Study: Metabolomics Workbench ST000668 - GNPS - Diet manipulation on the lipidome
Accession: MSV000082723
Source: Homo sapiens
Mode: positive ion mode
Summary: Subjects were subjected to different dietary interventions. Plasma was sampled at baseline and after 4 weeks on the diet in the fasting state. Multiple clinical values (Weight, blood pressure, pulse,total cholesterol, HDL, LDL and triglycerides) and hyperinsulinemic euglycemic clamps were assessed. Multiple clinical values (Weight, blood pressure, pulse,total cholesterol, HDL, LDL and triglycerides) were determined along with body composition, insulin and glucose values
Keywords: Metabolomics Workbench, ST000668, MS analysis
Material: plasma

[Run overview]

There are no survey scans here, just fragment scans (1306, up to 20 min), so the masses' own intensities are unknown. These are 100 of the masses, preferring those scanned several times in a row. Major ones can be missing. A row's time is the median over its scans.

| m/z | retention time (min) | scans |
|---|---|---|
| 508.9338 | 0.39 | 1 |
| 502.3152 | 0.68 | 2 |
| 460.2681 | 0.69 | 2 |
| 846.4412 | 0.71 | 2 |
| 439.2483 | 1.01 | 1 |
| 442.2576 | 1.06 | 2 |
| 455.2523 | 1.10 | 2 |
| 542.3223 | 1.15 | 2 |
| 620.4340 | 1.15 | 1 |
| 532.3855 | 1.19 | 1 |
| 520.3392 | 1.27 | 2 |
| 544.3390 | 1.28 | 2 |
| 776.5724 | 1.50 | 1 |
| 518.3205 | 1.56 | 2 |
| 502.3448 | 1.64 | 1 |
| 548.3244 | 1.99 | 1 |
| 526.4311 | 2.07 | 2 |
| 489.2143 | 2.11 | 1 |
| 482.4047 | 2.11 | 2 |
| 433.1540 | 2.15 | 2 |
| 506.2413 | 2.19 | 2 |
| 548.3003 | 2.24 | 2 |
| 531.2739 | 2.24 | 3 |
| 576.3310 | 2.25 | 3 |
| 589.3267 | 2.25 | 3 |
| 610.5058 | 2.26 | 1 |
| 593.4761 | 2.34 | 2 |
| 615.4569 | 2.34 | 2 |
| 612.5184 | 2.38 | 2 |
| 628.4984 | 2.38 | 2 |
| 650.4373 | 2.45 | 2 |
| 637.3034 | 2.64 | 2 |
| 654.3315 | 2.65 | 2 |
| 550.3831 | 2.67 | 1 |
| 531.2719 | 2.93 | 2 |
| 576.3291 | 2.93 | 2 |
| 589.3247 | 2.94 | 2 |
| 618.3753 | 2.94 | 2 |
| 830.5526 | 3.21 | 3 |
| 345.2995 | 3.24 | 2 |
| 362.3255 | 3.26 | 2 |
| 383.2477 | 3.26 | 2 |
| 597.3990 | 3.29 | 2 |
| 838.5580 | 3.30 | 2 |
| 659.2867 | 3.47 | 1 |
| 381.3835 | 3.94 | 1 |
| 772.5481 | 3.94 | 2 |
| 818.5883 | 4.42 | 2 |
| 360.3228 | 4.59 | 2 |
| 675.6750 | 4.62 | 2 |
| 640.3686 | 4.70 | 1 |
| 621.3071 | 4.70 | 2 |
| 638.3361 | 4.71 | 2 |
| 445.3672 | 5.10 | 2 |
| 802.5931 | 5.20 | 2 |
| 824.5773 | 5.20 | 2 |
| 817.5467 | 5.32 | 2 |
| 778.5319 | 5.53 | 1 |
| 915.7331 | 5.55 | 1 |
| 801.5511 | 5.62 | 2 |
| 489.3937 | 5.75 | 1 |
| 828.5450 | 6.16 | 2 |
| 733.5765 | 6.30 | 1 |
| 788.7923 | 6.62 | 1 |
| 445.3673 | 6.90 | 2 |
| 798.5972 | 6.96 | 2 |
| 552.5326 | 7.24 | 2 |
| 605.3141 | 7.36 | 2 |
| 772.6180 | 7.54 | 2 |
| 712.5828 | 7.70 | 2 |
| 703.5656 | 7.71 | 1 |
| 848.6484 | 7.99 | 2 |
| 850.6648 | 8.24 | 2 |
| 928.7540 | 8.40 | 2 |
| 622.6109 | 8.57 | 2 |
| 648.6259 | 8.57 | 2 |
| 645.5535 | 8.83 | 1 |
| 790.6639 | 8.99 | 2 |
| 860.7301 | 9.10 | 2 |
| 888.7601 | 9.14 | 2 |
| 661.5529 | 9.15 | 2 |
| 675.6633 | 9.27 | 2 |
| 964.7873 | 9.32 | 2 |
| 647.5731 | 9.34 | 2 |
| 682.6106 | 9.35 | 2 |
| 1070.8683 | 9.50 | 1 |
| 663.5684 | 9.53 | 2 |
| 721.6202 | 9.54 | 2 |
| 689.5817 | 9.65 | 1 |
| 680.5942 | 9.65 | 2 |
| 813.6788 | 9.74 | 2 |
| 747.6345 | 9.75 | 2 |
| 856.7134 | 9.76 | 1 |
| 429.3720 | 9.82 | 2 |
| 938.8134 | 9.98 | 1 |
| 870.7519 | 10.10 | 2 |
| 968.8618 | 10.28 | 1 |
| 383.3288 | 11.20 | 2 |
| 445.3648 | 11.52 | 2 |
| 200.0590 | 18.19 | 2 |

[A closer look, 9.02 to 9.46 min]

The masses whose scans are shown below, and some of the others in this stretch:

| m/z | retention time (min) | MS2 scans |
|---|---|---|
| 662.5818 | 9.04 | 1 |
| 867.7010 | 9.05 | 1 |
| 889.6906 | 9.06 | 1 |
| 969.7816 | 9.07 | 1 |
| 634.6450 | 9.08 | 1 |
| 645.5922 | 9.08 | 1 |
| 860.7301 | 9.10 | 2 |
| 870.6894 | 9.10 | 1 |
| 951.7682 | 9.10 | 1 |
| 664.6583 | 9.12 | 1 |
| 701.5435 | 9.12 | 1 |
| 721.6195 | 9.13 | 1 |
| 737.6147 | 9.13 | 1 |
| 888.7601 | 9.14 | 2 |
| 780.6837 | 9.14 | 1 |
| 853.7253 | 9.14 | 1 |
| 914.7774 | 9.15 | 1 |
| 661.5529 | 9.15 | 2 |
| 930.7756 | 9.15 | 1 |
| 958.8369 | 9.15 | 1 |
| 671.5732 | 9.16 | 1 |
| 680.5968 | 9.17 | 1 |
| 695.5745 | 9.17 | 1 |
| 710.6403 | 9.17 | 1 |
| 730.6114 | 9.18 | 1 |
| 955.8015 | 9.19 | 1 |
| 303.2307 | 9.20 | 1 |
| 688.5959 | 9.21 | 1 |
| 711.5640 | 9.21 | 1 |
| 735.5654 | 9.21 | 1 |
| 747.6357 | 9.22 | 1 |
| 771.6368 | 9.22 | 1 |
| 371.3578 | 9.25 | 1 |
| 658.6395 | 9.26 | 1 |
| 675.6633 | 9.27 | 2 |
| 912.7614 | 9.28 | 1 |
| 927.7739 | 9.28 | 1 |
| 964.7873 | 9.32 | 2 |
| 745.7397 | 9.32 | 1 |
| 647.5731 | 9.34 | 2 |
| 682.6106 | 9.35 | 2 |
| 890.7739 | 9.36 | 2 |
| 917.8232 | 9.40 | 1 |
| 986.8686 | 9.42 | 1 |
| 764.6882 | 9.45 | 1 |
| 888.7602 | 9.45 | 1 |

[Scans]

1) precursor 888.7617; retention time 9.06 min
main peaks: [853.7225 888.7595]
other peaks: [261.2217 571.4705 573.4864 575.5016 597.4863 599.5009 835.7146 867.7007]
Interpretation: Ion C55H102NO7+, likely [M+NH4]+ of C55H98O7; structure open.
Peaks: m/z 261.2217 C18H29O+ | m/z 571.4705 C37H63O4+ | m/z 573.4864 C37H65O4+ | m/z 575.5016 C37H67O4+ | m/z 599.5009 C39H67O4+ | m/z 835.7146 C55H95O5+ (loss of 2 H2O + NH3) | m/z 853.7225 C55H97O6+ (loss of H2O + NH3) | m/z 888.7595 C55H102NO7+ precursor

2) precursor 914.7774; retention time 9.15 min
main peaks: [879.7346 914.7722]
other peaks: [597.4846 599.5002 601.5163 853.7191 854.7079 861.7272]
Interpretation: Composition C57H104NO7+; not identified further.

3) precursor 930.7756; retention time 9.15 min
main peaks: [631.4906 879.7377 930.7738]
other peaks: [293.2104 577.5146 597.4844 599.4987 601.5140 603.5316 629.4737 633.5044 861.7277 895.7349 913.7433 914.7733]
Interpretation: Tentative composition C57H104NO8+. A better scan would help confirm this.
Peaks: m/z 293.2104 C18H29O3+ | m/z 577.5146 C37H69O4+ | m/z 597.4844 C39H65O4+ | m/z 599.4987 C39H67O4+ | m/z 601.5140 C39H69O4+ | m/z 603.5316 C39H71O4+ | m/z 629.4737 C39H65O6+ | m/z 631.4906 C39H67O6+ | m/z 633.5044 C39H69O6+ | m/z 895.7349 C57H99O7+ (loss of H2O + NH3) | m/z 913.7433 C57H101O8+ (loss of NH3) | m/z 930.7738 C57H104NO8+ precursor

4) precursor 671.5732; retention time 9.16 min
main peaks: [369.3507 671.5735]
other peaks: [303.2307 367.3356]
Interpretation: Probably CE 20:5, C47H74O2, as [M+H]+.
Peaks: m/z 303.2307 C20H31O2+ | m/z 367.3356 C27H43+ | m/z 369.3507 C27H45+ | m/z 671.5735 C47H75O2+ precursor

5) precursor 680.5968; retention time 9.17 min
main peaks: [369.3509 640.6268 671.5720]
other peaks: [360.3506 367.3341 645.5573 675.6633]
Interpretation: Ion C45H78NO3+, likely [M+NH4]+ of C45H74O3; structure open.

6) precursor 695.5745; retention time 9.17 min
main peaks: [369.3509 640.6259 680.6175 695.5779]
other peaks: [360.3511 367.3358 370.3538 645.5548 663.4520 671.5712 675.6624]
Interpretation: Tentatively the lipid CE 20:4 (C47H76O2, [M+Na]+).
Peaks: m/z 367.3358 C27H43+ | m/z 695.5779 C47H76NaO2+ precursor

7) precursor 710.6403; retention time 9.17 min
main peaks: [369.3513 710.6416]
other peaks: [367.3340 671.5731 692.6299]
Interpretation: Candidate ion formulas, none certain: C47H84NO3+, score 0.87. Under C47H84NO3+: assigned ions: 692.6299 C47H82NO2+, 369.3513 C27H45+, 367.3340 C27H43+.

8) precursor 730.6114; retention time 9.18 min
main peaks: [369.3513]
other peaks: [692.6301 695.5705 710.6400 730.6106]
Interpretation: Probably CE 22:6;O, C49H76O3, as [M+NH4]+.
Peaks: m/z 369.3513 C27H45+ | m/z 695.5705 C49H75O2+ (loss of H2O + NH3) | m/z 730.6106 C49H80NO3+ precursor

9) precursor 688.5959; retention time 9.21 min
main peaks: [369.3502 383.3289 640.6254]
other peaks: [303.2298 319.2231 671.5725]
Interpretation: Elutes with scan 4, and together they fit one molecule, C47H74O2, as [M+H]+ there and [M+NH4]+ here. The ion is then C47H78NO2+.
Peaks: m/z 303.2298 C20H31O2+ | m/z 369.3502 C27H45+ | m/z 383.3289 C27H43O+ | m/z 671.5725 C47H75O2+ (loss of NH3)

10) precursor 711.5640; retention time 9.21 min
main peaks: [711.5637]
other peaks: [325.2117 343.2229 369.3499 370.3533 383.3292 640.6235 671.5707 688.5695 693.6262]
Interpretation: Tentative composition C47H76NaO3+. A better scan would help confirm this.

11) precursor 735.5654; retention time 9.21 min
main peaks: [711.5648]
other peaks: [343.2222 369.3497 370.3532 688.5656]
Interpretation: Appears at about the same time as scan 8, and the two masses fit one molecule, C49H76O3, as [M+NH4]+ there and [M+Na]+ here. That would make the ion C49H76NaO3+.

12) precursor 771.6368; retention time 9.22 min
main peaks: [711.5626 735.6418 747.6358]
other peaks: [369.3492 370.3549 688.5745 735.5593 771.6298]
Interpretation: Tentative composition C44H88N2O6P+. A better scan would help confirm this.

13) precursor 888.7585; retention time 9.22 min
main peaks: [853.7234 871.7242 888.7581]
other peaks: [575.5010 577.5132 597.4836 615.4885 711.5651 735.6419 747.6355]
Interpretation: Ion C55H102NO7+, likely [M+NH4]+ of C55H98O7; structure open.
Peaks: m/z 575.5010 C37H67O4+ | m/z 747.6355 C46H85NO6+• | m/z 853.7234 C55H97O6+ (loss of H2O + NH3) | m/z 888.7581 C55H102NO7+ precursor

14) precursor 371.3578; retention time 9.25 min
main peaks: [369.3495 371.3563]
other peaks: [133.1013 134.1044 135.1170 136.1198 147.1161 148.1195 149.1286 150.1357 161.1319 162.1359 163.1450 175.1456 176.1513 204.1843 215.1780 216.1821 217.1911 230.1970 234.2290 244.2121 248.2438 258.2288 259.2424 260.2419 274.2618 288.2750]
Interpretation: Low-mass fragments fit 161.1319 C12H17+, 147.1161 C11H15+, 135.1170 C10H15+, 133.1013 C10H13+.

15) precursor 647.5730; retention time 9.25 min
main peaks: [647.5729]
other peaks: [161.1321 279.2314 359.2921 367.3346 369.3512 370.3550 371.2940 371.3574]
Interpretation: Probably CE 18:3, C45H74O2, as [M+H]+.
Peaks: m/z 161.1321 C12H17+ | m/z 279.2314 C18H31O2+ | m/z 359.2921 C24H39O2+ | m/z 367.3346 C27H43+ | m/z 369.3512 C27H45+ | m/z 371.2940 C25H39O2+ | m/z 647.5729 C45H75O2+ precursor

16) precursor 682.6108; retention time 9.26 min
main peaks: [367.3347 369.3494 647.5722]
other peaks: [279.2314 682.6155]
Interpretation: Composition C45H80NO3+; not identified further.
Peaks: m/z 279.2314 C18H31O2+ | m/z 367.3347 C27H43+ | m/z 369.3494 C27H45+ | m/z 647.5722 C45H75O2+ (loss of H2O + NH3) | m/z 682.6155 C45H80NO3+ precursor

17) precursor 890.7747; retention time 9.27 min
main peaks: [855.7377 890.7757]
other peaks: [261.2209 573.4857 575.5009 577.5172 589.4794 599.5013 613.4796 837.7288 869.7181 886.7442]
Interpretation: Ion C55H104NO7+, likely [M+NH4]+ of C55H100O7; structure open.
Peaks: m/z 261.2209 C18H29O+ | m/z 573.4857 C37H65O4+ | m/z 575.5009 C37H67O4+ | m/z 577.5172 C37H69O4+ | m/z 589.4794 C37H65O5+ | m/z 837.7288 C55H97O5+ (loss of 2 H2O + NH3) | m/z 855.7377 C55H99O6+ (loss of H2O + NH3) | m/z 890.7757 C55H104NO7+ precursor

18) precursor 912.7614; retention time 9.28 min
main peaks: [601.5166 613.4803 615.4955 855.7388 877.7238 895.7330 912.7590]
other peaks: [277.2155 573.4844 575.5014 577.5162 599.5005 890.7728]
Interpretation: Tentative composition C57H102NO7+.
Peaks: m/z 277.2155 C18H29O2+ | m/z 573.4844 C37H65O4+ | m/z 575.5014 C37H67O4+ | m/z 577.5162 C37H69O4+ | m/z 599.5005 C39H67O4+ | m/z 601.5166 C39H69O4+ | m/z 613.4803 C39H65O5+ | m/z 615.4955 C39H67O5+ | m/z 855.7388 C55H99O6+ (loss of C2H3NO) | m/z 877.7238 C57H97O6+ (loss of H2O + NH3) | m/z 895.7330 C57H99O7+ (loss of NH3) | m/z 912.7590 C57H102NO7+ precursor

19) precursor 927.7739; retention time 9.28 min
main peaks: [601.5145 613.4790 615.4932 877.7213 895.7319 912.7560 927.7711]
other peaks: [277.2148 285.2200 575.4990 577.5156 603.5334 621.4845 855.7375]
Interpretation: Composition C57H103N2O7+; not identified further. This ion alone may not settle the call.
Peaks: m/z 277.2148 C18H29O2+ | m/z 285.2200 C20H29O+ | m/z 621.4845 C36H65N2O6+ | m/z 912.7560 C56H100N2O7+• | m/z 927.7711 C57H103N2O7+ precursor

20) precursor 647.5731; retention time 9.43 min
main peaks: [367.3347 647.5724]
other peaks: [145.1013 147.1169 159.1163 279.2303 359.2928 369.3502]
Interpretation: Lipid CE 18:3 (C45H74O2, [M+H]+); chains and positions are not fixed.
Peaks: m/z 145.1013 C11H13+ | m/z 147.1169 C11H15+ | m/z 159.1163 C12H15+ | m/z 279.2303 C18H31O2+ | m/z 359.2928 C24H39O2+ | m/z 367.3347 C27H43+ | m/z 369.3502 C27H45+ | m/z 647.5724 C45H75O2+ precursor

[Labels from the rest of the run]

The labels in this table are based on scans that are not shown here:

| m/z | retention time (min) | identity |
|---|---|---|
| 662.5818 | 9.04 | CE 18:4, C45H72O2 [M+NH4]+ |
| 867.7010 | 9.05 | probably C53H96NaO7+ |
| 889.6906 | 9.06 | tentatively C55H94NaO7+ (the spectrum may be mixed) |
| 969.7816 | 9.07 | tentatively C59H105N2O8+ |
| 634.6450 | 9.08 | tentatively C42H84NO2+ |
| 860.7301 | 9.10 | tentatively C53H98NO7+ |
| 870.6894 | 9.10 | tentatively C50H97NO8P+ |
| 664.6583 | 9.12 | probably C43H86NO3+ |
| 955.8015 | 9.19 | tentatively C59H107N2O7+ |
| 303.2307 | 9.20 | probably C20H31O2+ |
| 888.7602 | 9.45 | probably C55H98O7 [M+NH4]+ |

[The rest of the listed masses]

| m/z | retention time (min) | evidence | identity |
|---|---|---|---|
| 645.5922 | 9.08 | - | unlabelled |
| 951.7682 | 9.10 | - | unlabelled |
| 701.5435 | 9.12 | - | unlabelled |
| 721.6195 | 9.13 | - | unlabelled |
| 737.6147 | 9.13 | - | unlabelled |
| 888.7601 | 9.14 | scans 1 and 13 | probably C55H98O7 [M+NH4]+ |
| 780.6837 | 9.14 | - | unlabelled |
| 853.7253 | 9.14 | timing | probably [M+H-H2O]+ of the molecule that gives 888.7601 (C55H98O7) |
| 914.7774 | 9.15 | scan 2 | probably C57H104NO7+ |
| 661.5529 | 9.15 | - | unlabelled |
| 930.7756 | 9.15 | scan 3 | tentatively C57H104NO8+ |
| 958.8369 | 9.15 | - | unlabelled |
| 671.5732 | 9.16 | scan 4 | likely CE 20:5, C47H74O2 [M+H]+ |
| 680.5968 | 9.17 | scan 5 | probably C45H74O3 [M+NH4]+ |
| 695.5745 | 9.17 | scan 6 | tentatively CE 20:4, C47H76O2 [M+Na]+ |
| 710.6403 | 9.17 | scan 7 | unlabelled |
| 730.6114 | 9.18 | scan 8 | likely CE 22:6;O, C49H76O3 [M+NH4]+ |
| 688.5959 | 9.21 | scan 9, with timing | probably [M+NH4]+ of the molecule that gives 671.5732 (likely CE 20:5) |
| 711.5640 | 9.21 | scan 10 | tentatively C47H76NaO3+ |
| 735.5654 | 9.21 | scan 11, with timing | probably [M+Na]+ of the molecule that gives 730.6114 (likely CE 22:6;O) |
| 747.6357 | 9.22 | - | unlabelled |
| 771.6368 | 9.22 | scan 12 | tentatively C44H88N2O6P+ |
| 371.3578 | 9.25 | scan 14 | unlabelled |
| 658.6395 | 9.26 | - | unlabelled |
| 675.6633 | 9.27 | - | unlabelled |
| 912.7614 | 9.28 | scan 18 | tentatively C57H102NO7+ |
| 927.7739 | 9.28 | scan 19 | probably C57H103N2O7+ |
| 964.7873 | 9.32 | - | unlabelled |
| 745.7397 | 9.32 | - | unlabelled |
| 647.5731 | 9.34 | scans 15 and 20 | likely CE 18:3, C45H74O2 [M+H]+ |
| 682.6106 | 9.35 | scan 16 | C45H80NO3+ |
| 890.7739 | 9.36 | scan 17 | probably C55H100O7 [M+NH4]+ |
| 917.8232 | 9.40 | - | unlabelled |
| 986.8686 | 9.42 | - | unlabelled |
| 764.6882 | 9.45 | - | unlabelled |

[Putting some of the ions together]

- At 9.14 min, 2 masses probably come from one molecule, C55H98O7: 888.7601 [M+NH4]+ and 853.7253 [M+H-H2O]+.
- At 9.16 min, 2 masses probably come from one molecule, likely CE 20:5 (C47H74O2): 671.5732 [M+H]+ and 688.5959 [M+NH4]+.
- At 9.18 min, 2 masses probably come from one molecule, likely CE 22:6;O (C49H76O3): 730.6114 [M+NH4]+ and 735.5654 [M+Na]+.